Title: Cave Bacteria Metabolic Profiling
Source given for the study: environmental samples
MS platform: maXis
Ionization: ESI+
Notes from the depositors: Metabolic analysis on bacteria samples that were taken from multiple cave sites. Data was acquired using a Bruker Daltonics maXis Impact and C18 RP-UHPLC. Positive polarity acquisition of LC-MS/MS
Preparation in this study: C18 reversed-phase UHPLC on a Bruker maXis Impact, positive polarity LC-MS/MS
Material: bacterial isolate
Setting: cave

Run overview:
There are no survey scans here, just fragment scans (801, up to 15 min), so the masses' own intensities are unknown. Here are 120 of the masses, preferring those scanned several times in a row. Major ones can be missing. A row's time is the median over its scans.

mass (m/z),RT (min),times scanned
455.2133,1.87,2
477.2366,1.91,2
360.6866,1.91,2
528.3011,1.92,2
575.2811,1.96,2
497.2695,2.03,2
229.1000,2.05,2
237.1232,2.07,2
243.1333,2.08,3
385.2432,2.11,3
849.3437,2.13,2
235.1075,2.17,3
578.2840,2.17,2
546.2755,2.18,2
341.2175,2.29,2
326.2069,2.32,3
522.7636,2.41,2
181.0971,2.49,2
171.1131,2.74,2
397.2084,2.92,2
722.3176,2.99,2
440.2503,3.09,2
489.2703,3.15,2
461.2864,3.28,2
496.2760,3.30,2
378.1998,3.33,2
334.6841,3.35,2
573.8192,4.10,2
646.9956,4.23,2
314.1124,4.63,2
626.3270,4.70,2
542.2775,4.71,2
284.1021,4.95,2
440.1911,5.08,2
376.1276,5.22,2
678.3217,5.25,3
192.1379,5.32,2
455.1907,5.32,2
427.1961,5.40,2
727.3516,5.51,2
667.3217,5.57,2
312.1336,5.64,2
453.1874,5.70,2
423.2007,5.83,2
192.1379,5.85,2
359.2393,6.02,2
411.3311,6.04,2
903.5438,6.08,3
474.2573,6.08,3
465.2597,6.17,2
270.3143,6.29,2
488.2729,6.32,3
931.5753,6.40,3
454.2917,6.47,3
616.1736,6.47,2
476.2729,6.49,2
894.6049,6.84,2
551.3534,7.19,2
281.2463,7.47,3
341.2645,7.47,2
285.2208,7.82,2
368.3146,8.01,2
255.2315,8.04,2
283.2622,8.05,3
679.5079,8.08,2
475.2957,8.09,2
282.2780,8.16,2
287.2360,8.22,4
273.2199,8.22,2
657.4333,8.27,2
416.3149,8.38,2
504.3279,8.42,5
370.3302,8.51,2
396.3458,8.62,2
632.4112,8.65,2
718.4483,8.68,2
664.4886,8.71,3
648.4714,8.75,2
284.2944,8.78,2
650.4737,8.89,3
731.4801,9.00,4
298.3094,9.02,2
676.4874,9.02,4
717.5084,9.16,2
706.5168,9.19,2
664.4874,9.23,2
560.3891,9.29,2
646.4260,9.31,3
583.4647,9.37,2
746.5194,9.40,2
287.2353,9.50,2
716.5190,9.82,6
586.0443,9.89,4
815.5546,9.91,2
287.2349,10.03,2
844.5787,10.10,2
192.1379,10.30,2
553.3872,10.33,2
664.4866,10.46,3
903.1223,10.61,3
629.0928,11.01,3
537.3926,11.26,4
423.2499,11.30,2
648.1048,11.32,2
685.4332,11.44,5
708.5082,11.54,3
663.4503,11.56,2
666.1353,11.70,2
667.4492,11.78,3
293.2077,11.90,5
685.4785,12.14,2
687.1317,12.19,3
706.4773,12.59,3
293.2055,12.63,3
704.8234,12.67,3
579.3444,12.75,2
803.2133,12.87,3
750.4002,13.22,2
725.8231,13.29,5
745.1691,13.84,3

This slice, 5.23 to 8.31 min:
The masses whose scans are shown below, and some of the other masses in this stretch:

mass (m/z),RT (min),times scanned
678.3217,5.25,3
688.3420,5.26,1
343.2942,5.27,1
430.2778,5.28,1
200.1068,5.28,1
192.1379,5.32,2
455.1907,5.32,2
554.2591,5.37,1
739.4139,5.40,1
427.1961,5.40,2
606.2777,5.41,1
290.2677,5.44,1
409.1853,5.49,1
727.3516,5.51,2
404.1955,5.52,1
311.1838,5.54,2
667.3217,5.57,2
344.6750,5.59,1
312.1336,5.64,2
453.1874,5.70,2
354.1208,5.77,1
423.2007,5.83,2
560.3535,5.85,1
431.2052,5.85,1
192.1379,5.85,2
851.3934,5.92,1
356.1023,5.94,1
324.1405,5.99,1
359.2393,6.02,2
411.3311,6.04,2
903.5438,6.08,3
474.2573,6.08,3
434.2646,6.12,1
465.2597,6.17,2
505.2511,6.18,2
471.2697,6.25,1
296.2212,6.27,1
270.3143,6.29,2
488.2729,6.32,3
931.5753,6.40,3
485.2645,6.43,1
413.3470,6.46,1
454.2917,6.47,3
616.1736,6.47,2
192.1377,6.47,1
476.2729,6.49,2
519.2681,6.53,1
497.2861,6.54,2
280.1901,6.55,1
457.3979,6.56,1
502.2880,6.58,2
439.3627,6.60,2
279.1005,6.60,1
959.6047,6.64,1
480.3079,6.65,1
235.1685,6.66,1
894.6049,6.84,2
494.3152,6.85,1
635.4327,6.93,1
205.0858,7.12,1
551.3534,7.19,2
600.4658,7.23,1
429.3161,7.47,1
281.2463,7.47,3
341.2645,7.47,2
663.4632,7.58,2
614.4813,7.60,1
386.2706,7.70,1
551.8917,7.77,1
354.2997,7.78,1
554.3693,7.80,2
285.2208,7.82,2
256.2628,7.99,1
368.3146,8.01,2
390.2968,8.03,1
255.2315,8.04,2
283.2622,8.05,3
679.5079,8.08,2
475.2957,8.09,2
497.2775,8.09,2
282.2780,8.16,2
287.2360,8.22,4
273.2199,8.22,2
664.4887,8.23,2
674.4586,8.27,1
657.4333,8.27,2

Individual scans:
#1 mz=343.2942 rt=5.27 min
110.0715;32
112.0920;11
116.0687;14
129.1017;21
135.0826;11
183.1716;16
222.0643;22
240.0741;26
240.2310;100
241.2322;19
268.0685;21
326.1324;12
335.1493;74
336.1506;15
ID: Tentative composition C19H39N2O3+. Some main peaks are unassigned, so the spectrum may be mixed.

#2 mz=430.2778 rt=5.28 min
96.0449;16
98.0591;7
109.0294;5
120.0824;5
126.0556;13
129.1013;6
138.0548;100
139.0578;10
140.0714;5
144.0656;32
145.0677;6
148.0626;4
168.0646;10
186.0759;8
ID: Composition C22H40NO7+; not identified further.
Ranked candidates for C22H41NO8 [M+H-H2O]+: CCCCCCCCCCCC(O)CC(=O)OC1C(O)C(CO)OC(O)C1NC(C)=O, p=9%; other, p=91%
Peaks: 186.0759 C8H12NO4+; 168.0646 C8H10NO3+; 144.0656 C6H10NO3+; 140.0714 C7H10NO2+; 138.0548 C7H8NO2+; 126.0556 C6H8NO2+; 120.0824 C8H10N+; 109.0294 C6H5O2+; 98.0591 C5H8NO+; 96.0449 C5H6NO+

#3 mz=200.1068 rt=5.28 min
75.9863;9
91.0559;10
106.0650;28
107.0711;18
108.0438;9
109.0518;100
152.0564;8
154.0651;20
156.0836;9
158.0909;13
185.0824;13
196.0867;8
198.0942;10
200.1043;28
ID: Likely formula C13H13NO ([M+H]+, ion C13H14NO+).
Ranked candidates for C13H13NO [M+H]+: 3-(4-methylanilino)phenol, Cc1ccc(Nc2cccc(O)c2)cc1, p=20%; p-(p-Toluidino)phenol, Cc1ccc(Nc2ccc(O)cc2)cc1, p=8%; 4-(2-methylanilino)phenol, Cc1ccccc1Nc1ccc(O)cc1, p=7%; 3-(3-methylanilino)phenol, Cc1cccc(Nc2cccc(O)c2)c1, p=3%; other, p=62%
Peaks: 154.0651 C11H8N+ (C2H6O lost); 108.0438 C6H6NO+ (C7H8 lost); 106.0650 C7H8N+ (C6H6O lost); 91.0559 C7H7+

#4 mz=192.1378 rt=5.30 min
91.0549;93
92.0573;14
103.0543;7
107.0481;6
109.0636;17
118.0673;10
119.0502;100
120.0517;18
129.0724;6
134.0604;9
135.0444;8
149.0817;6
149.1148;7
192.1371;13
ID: Composition C12H18NO+; not identified further. This scan alone may not settle the call.
Peaks: 192.1371 C12H18NO+ (precursor); 134.0604 C8H8NO+ (C4H10 lost); 119.0502 C8H7O+ (C4H11N lost); 109.0636 C7H9O+ (C5H9N lost); 107.0481 C7H7O+ (C5H11N lost); 103.0543 C8H7+ (C4H11NO lost); 91.0549 C7H7+

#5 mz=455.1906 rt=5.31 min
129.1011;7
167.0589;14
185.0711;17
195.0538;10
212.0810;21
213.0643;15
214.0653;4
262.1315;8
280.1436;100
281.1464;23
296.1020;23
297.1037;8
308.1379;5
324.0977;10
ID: Tentative composition C23H27N4O6+.
Peaks: 324.0977 C17H14N3O4+; 308.1379 C18H18N3O2+; 296.1020 C16H14N3O3+; 280.1436 C17H18N3O+; 212.0810 C12H10N3O+; 195.0538 C12H7N2O+; 185.0711 C11H9N2O+; 167.0589 C11H7N2+; 129.1011 C6H13N2O+

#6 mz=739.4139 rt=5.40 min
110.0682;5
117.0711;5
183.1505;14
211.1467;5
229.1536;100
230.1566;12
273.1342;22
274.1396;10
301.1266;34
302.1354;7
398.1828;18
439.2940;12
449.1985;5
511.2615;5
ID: Tentative composition C37H55N8O8+.
Peaks: 183.1505 C10H19N2O+; 117.0711 C9H9+

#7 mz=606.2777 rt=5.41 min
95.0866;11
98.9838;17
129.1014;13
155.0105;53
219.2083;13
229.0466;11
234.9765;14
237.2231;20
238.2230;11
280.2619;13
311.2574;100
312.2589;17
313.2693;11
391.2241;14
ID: By mass alone: 95.0866 C7H11+. Formula: undetermined. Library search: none.

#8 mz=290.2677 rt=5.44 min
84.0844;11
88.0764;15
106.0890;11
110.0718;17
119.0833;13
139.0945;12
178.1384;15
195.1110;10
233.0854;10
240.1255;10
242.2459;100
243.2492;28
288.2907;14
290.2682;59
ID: Tentative composition C16H36NO3+. This scan alone may not settle the call.

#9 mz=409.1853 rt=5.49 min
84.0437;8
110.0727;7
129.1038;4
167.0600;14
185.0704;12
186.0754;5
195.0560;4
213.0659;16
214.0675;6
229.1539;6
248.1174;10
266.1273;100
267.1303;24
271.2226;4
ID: [M+H]+ of C22H24N4O4; a weak lead is CC(C)C(NC(=O)c1cc2c(cn1)[nH]c1ccccc12)C(=O)N1CCCC1C(=O)O or something close to it.
Peaks: 266.1273 C16H16N3O+; 248.1174 C16H14N3+; 213.0659 C12H9N2O2+; 195.0560 C12H7N2O+; 185.0704 C11H9N2O+; 167.0600 C11H7N2+; 129.1038 C6H13N2O+; 84.0437 C4H6NO+

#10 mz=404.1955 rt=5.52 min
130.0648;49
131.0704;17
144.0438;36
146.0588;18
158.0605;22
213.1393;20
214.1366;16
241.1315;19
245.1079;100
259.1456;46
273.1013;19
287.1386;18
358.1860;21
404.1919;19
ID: Candidate ion formulas, none certain: C24H26N3O3+ 0.81. The first would be C24H25N3O3 as [M+H]+. Assuming C24H26N3O3+: assigned product ions: 287.1386 C16H19N2O3+, 273.1013 C18H13N2O+, 245.1079 C17H13N2+, 241.1315 C15H17N2O+, 213.1393 C14H17N2+, 158.0605 C10H8NO+, 146.0588 C9H8NO+, 144.0438 C9H6NO+, 130.0648 C9H8N+. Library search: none.

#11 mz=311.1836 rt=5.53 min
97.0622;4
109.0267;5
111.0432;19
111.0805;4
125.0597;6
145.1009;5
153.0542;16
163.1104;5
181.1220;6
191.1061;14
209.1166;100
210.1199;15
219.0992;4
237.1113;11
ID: Likely formula C17H26O5 ([M+H]+, ion C17H27O5+).
Peaks: 237.1113 C13H17O4+ (C4H10O lost); 209.1166 C12H17O3+; 191.1061 C12H15O2+; 181.1220 C11H17O2+; 163.1104 C11H15O+; 153.0542 C8H9O3+; 145.1009 C11H13+; 125.0597 C7H9O2+; 111.0432 C6H7O2+; 109.0267 C6H5O2+

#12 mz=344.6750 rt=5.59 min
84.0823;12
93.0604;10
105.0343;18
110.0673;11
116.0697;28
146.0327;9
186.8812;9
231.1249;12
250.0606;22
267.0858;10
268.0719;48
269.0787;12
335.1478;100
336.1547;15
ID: By mass alone: 116.0697 C5H10NO2+, 84.0823 C5H10N+. Formula: undetermined. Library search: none.

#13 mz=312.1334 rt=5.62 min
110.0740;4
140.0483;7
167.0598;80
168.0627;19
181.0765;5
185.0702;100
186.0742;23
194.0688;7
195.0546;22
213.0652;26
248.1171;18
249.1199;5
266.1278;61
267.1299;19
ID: Tentatively CC(C)C(NC(=O)c1cc2c(cn1)[nH]c1ccccc12)C(=O)O (C17H17N3O3, [M+H]+).
Ranked candidates for C17H17N3O3 [M+H]+: CC(C)C(NC(=O)c1cc2c(cn1)[nH]c1ccccc12)C(=O)O, p=57%; CC(C)C(NC(=O)c1nccc2c1[nH]c1ccccc12)C(=O)O (in silico), p=5%; other, p=38%
Peaks: 266.1278 C16H16N3O+ (CH2O2 lost); 248.1171 C16H14N3+ (CH2O2 + H2O lost); 213.0652 C12H9N2O2+ (C5H9NO lost); 195.0546 C12H7N2O+; 185.0702 C11H9N2O+; 181.0765 C12H9N2+; 167.0598 C11H7N2+; 140.0483 C10H6N+

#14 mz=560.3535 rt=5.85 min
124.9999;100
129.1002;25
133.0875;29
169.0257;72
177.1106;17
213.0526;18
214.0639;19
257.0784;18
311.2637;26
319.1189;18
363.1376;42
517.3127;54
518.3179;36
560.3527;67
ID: Formula: undetermined. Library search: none.

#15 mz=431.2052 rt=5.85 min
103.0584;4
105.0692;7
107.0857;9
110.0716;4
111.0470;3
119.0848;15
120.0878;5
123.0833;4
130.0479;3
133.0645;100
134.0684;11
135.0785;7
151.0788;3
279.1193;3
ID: Composition C24H31O7+; not identified further.
Peaks: 133.0645 C9H9O+; 119.0848 C9H11+; 107.0857 C8H11+; 105.0692 C8H9+

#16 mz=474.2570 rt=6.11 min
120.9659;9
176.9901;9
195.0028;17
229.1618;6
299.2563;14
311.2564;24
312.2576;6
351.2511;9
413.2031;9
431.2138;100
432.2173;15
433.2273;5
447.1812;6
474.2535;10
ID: Likely formula C21H42NO7P ([M+Na]+, ion C21H42NNaO7P+).
Peaks: 431.2138 C19H37NaO7P+ (C2H5N lost); 413.2031 C19H35NaO6P+ (C2H7NO lost); 351.2511 C19H36NaO4+; 299.2563 C18H35O3+; 195.0028 C3H9NaO6P+

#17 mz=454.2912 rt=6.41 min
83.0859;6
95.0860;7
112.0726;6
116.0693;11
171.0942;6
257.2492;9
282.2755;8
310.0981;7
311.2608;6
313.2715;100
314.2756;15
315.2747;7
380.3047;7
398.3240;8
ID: lysophosphatidylethanolamine; LPE 16:0; C21H44NO7P; [M+H]+.
Peaks: 313.2715 C19H37O3+; 311.2608 C19H35O3+; 257.2492 C16H33O2+; 116.0693 C5H10NO2+; 95.0860 C7H11+; 83.0859 C6H11+

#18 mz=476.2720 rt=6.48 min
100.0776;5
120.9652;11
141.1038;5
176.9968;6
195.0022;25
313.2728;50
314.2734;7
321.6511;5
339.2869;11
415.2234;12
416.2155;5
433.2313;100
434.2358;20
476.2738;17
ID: Comes out with scan 17, and together they fit one molecule, C21H44NO7P, as [M+H]+ there and [M+Na]+ here. Level 3: C21H44NO7P | [M+Na]+ | LPE 16:0 or isomer. The spectrum gives chain length, not branching or attachment site.
Peaks: 476.2738 C21H44NNaO7P+ (precursor); 433.2313 C19H39NaO7P+ (C2H5N lost); 415.2234 C19H37NaO6P+ (C2H7NO lost); 313.2728 C19H37O3+; 195.0022 C3H9NaO6P+

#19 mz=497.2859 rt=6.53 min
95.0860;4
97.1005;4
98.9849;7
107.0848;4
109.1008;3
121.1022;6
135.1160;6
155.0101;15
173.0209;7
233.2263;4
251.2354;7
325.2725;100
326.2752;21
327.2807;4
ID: Likely formula C23H45O9P ([M+H]+, ion C23H46O9P+).
Peaks: 325.2725 C20H37O3+; 251.2354 C17H31O+; 233.2263 C17H29+; 173.0209 C3H10O6P+; 155.0101 C3H8O5P+; 135.1160 C10H15+; 121.1022 C9H13+; 107.0848 C8H11+; 98.9849 H4O4P+; 97.1005 C7H13+; 95.0860 C7H11+

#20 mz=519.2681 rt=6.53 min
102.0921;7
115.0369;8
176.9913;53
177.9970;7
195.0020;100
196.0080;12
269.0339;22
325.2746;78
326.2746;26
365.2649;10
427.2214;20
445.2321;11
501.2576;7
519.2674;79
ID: Comes out with scan 19, and together they fit one molecule, C23H45O9P, as [M+H]+ there and [M+Na]+ here. Tentatively the lipid LPG 17:1 (C23H45O9P, [M+Na]+).
Peaks: 519.2674 C23H45NaO9P+ (precursor); 501.2576 C23H43NaO8P+ (H2O lost); 195.0020 C3H9NaO6P+; 176.9913 C3H7NaO5P+; 115.0369 C3H8NaO3+

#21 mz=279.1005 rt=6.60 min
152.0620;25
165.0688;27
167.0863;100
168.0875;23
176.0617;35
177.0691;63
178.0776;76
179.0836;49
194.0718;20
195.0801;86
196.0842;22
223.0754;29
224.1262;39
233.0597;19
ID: Composition C18H15O3+; not identified further.
Ranked candidates for C18H14O3 [M+H]+: 2-ethoxy-3-phenylnaphthalene-1,4-dione, CCOC1=C(c2ccccc2)C(=O)c2ccccc2C1=O, p=29%; other, p=71%
Peaks: 233.0597 C16H9O2+ (C2H6O lost); 223.0754 C15H11O2+ (C3H4O lost); 195.0801 C14H11O+ (C4H4O2 lost); 179.0836 C14H11+; 177.0691 C14H9+; 167.0863 C13H11+; 165.0688 C13H9+

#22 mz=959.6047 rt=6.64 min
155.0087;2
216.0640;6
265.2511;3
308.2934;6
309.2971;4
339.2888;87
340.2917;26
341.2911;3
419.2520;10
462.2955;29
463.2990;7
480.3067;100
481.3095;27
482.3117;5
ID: Composition C46H93N2O14P2+; not identified further.
Peaks: 308.2934 C20H38NO+

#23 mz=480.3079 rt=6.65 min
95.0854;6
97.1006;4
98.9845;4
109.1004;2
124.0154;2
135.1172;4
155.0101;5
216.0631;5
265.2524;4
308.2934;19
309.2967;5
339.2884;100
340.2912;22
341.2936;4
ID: Lipid: LPE 18:1 (C23H46NO7P, [M+H]+).
Peaks: 339.2884 C21H39O3+; 308.2934 C20H38NO+; 265.2524 C18H33O+; 155.0101 C3H8O5P+; 98.9845 H4O4P+; 95.0854 C7H11+

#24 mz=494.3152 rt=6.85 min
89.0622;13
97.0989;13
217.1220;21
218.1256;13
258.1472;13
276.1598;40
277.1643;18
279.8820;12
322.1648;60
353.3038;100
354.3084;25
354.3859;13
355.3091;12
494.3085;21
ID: Formula: undetermined. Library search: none.

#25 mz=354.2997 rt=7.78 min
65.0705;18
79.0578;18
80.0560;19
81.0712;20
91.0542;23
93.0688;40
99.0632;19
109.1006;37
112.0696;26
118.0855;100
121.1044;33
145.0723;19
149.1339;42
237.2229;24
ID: Composition C21H40NO3+; not identified further.
Peaks: 237.2229 C16H29O+; 149.1339 C11H17+; 118.0855 C5H12NO2+; 109.1006 C8H13+; 93.0688 C7H9+; 91.0542 C7H7+; 81.0712 C6H9+

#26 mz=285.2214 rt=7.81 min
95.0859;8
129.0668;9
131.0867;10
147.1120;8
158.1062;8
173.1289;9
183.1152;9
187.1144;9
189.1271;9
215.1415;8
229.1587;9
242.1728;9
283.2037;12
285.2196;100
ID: Tentative composition C20H29O+.

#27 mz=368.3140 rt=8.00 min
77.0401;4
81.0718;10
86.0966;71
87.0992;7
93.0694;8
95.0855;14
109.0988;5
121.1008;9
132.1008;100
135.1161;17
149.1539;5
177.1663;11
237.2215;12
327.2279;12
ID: Likely formula C22H41NO3 ([M+H]+, ion C22H42NO3+).
Peaks: 237.2215 C16H29O+; 135.1161 C10H15+; 132.1008 C6H14NO2+; 121.1008 C9H13+; 95.0855 C7H11+; 93.0694 C7H9+; 86.0966 C5H12N+; 81.0718 C6H9+; 77.0401 C6H5+

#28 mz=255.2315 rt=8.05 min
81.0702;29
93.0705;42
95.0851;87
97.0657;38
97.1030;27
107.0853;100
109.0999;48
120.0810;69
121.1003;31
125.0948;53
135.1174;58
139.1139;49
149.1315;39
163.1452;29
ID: By mass alone: 97.1030 C7H13+. Formula: undetermined. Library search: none.

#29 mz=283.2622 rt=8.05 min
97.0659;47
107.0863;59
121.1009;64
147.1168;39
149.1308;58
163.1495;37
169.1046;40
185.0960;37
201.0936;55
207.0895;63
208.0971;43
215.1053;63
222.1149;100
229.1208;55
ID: Tentative composition C18H35O2+. Some main peaks are unassigned, so the spectrum may be mixed.

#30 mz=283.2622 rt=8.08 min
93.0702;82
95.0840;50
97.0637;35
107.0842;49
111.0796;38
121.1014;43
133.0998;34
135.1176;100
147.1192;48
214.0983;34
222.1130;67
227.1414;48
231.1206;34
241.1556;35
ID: Tentative composition C18H35O2+. Some main peaks are unassigned, so the spectrum may be mixed.

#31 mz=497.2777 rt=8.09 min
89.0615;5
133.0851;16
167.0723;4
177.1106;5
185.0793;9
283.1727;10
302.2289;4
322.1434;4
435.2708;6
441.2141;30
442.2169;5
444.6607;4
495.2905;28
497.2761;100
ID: Precursor loses C4H8 to 441.2141. By mass alone: 89.0615 C4H9O2+. Formula: undetermined. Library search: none.

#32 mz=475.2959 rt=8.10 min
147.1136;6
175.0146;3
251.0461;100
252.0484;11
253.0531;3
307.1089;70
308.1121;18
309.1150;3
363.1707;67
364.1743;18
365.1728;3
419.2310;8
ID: Tentatively bis(2,4-ditert-butylphenyl) hydrogen phosphate, CC(C)(C)c1ccc(OP(=O)(O)Oc2ccc(C(C)(C)C)cc2C(C)(C)C)c(C(C)(C)C)c1 (C28H43O4P, [M+H]+).
Ranked candidates for C28H43O4P [M+H]+: bis(2,4-ditert-butylphenyl) hydrogen phosphate, CC(C)(C)c1ccc(OP(=O)(O)Oc2ccc(C(C)(C)C)cc2C(C)(C)C)c(C(C)(C)C)c1, p=56%; other, p=44%
Peaks: 419.2310 C24H36O4P+ (C4H8 lost); 363.1707 C20H28O4P+; 307.1089 C16H20O4P+; 251.0461 C12H12O4P+

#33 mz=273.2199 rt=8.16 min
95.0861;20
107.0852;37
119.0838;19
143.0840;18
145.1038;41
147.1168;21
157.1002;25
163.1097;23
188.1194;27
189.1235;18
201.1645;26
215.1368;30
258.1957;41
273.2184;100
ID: Tentative composition C19H29O+.
Peaks: 273.2184 C19H29O+ (precursor); 201.1645 C15H21+ (C4H8O lost); 157.1002 C12H13+; 147.1168 C11H15+; 143.0840 C11H11+; 119.0838 C9H11+; 107.0852 C8H11+; 95.0861 C7H11+

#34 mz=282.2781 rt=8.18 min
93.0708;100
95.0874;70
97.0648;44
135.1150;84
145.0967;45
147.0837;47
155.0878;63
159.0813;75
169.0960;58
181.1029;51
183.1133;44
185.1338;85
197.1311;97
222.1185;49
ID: Tentative composition C18H36NO+. This scan alone may not settle the call. Some main peaks are unassigned, so the spectrum may be mixed.

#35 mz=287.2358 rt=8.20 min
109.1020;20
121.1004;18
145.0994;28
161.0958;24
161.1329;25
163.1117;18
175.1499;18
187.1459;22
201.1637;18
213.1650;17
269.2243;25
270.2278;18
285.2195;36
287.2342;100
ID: Composition C20H31O+; not identified further.
Peaks: 287.2342 C20H31O+ (precursor); 269.2243 C20H29+ (H2O lost); 213.1650 C16H21+ (C4H10O lost); 201.1637 C15H21+ (C5H10O lost); 175.1499 C13H19+; 163.1117 C11H15O+; 161.1329 C12H17+; 161.0958 C11H13O+; 145.0994 C11H13+; 121.1004 C9H13+; 109.1020 C8H13+

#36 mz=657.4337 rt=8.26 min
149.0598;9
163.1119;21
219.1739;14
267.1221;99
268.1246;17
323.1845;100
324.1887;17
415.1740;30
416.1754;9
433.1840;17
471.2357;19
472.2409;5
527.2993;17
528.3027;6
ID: Tentatively CC(C)(C)c1cc(CCC(=O)OCC(CO)(CO)COC(=O)CCc2cc(C(C)(C)C)c(O)c(C(C)(C)C)c2)cc(C(C)(C)C)c1O (C39H60O8, [M+H]+). Likely class: Benzene and substituted derivatives.
Ranked candidates for C39H60O8 [M+H]+: CC(C)(C)c1cc(CCC(=O)OCC(CO)(CO)COC(=O)CCc2cc(C(C)(C)C)c(O)c(C(C)(C)C)c2)cc(C(C)(C)C)c1O, p=65%; CC(C)(C)c1cc(CCC(=O)OCC(C)(COC(=O)CCc2cc(C(C)(C)C)c(O)c(C(C)(C)C)c2)C(O)O)cc(C(C)(C)C)c1O, p=7%; other, p=28%
Peaks: 527.2993 C31H43O7+; 471.2357 C27H35O7+; 433.1840 C23H29O8+; 415.1740 C23H27O7+; 323.1845 C18H27O5+; 267.1221 C14H19O5+; 219.1739 C15H23O+; 163.1119 C11H15O+; 149.0598 C9H9O2+

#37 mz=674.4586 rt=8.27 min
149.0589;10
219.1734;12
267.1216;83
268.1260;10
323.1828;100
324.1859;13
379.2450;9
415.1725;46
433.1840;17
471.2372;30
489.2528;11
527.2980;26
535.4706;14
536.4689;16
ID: Appears at about the same time as scan 36, and together they fit one molecule, C39H60O8, as [M+H]+ there and [M+NH4]+ here. Likely CC(C)(C)c1cc(CCC(=O)OCC(CO)(CO)COC(=O)CCc2cc(C(C)(C)C)c(O)c(C(C)(C)C)c2)cc(C(C)(C)C)c1O (C39H60O8, [M+NH4]+). Likely class: Benzene and substituted derivatives.
Ranked candidates for C39H60O8 [M+NH4]+: CC(C)(C)c1cc(CCC(=O)OCC(CO)(CO)COC(=O)CCc2cc(C(C)(C)C)c(O)c(C(C)(C)C)c2)cc(C(C)(C)C)c1O, p=74%; other, p=26%
Peaks: 489.2528 C27H37O8+; 433.1840 C23H29O8+; 379.2450 C22H35O5+; 267.1216 C14H19O5+; 219.1734 C15H23O+ (*Cc1cc(C(C)(C)C)c(O)c(C(C)(C)C)c1); 149.0589 C9H9O2+

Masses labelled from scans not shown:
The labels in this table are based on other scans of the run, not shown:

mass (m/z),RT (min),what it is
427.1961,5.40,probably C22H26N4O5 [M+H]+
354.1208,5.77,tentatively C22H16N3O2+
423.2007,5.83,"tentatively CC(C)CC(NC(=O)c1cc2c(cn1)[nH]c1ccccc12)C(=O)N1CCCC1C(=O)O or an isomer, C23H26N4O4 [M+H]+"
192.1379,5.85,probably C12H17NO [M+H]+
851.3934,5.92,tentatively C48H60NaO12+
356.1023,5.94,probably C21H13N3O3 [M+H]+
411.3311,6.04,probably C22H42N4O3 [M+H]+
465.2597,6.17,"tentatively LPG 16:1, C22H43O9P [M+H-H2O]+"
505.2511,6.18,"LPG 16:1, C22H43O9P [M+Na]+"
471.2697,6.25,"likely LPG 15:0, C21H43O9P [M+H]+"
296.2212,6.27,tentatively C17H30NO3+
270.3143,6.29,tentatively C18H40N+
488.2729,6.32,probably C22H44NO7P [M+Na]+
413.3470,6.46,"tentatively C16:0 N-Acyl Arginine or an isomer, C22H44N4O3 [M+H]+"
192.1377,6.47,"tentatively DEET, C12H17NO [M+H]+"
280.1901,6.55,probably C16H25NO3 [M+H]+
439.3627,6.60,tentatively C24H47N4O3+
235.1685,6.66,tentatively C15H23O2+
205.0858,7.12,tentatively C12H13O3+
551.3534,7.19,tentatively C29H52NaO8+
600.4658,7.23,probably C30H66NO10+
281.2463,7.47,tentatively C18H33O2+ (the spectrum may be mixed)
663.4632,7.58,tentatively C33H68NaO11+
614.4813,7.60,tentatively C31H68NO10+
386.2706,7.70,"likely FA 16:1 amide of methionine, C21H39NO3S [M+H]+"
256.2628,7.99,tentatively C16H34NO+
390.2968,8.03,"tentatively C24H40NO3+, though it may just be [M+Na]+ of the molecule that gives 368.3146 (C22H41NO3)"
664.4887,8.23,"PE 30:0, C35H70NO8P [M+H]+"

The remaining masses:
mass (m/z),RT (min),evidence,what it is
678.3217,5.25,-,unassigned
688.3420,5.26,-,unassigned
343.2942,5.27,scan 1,tentatively C19H39N2O3+ (the spectrum may be mixed)
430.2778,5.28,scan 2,C22H40NO7+
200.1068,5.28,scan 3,probably C13H13NO [M+H]+
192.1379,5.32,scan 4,probably C12H18NO+
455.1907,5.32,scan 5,tentatively C23H27N4O6+
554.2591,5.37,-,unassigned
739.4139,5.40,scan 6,tentatively C37H55N8O8+
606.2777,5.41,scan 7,unassigned
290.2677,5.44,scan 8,tentatively C16H36NO3+
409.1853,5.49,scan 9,"tentatively CC(C)C(NC(=O)c1cc2c(cn1)[nH]c1ccccc12)C(=O)N1CCCC1C(=O)O or an isomer, C22H24N4O4 [M+H]+"
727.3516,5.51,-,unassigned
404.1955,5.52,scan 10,unassigned
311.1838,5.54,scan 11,probably C17H26O5 [M+H]+
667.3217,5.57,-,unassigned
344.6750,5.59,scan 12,unassigned
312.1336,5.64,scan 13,"tentatively CC(C)C(NC(=O)c1cc2c(cn1)[nH]c1ccccc12)C(=O)O, C17H17N3O3 [M+H]+"
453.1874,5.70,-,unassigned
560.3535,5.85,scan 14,unassigned
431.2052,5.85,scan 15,C24H31O7+
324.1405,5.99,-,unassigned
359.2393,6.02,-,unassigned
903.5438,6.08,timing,probably [2M+H]+ of the molecule that gives 474.2573 (C21H42NO7P)
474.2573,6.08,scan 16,probably C21H42NO7P [M+Na]+
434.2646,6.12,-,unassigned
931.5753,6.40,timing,probably [2M+H]+ of the molecule that gives 488.2729 (C22H44NO7P)
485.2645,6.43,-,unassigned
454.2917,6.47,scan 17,"LPE 16:0, C21H44NO7P [M+H]+"
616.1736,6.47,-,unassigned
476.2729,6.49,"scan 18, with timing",probably [M+Na]+ of the molecule that gives 454.2917 (LPE 16:0)
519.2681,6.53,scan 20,"tentatively LPG 17:1, C23H45O9P [M+Na]+"
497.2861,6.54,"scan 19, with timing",probably [M+H]+ of the molecule that gives 519.2681 (tentatively LPG 17:1)
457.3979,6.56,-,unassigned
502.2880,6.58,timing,probably [M+Na]+ of the molecule that gives 480.3079 (LPE 18:1)
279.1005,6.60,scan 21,C18H15O3+
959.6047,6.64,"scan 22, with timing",probably [2M+H]+ of the molecule that gives 480.3079 (LPE 18:1)
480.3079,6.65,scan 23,"LPE 18:1, C23H46NO7P [M+H]+"
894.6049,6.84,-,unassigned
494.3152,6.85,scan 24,unassigned
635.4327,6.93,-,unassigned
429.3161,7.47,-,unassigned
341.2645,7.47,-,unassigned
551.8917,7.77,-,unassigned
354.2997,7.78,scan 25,C21H40NO3+
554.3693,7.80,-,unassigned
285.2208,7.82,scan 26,tentatively C20H29O+
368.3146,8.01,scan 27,probably C22H41NO3 [M+H]+
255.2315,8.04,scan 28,unassigned
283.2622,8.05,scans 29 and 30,tentatively C18H35O2+ (the spectrum may be mixed)
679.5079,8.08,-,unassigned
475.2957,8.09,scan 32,"tentatively bis(2,4-ditert-butylphenyl) hydrogen phosphate, C28H43O4P [M+H]+, usually a lab contaminant"
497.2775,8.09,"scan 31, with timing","probably [M+Na]+ of the molecule that gives 475.2957 (C28H43O4P), usually a lab contaminant"
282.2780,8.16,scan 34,tentatively C18H36NO+ (the spectrum may be mixed)
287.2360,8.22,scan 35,C20H31O+
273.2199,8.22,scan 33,tentatively C19H29O+
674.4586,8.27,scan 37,"likely CC(C)(C)c1cc(CCC(=O)OCC(CO)(CO)COC(=O)CCc2cc(C(C)(C)C)c(O)c(C(C)(C)C)c2)cc(C(C)(C)C)c1O, C39H60O8 [M+NH4]+, usually a lab contaminant"
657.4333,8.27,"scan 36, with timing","probably [M+H]+ of the molecule that gives 674.4586 (C39H60O8), usually a lab contaminant"

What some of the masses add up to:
- At 6.08 min, 2 masses probably come from one molecule, C21H42NO7P: 474.2573 [M+Na]+ and 903.5438 [2M+H]+.
- At 6.32 min, 2 masses probably come from one molecule, C22H44NO7P: 488.2729 [M+Na]+ and 931.5753 [2M+H]+.
- At 6.47 min, 2 masses probably come from one molecule, LPE 16:0 (C21H44NO7P): 454.2917 [M+H]+ and 476.2729 [M+Na]+.
- At 6.53 min, 2 masses probably come from one molecule, tentatively LPG 17:1 (C23H45O9P): 519.2681 [M+Na]+ and 497.2861 [M+H]+.
- At 6.65 min, 3 masses probably come from one molecule, LPE 18:1 (C23H46NO7P): 480.3079 [M+H]+, 502.2880 [M+Na]+ and 959.6047 [2M+H]+.
- At 8.09 min, 2 masses probably come from one molecule, tentatively bis(2,4-ditert-butylphenyl) hydrogen phosphate (C28H43O4P), usually a lab contaminant: 475.2957 [M+H]+ and 497.2775 [M+Na]+.
- At 8.27 min, 2 masses probably come from one molecule, likely CC(C)(C)c1cc(CCC(=O)OCC(CO)(CO)COC(=O)CCc2cc(C(C)(C)C)c(O)c(C(C)(C)C)c2)cc(C(C)(C)C)c1O (C39H60O8), usually a lab contaminant: 674.4586 [M+NH4]+ and 657.4333 [M+H]+.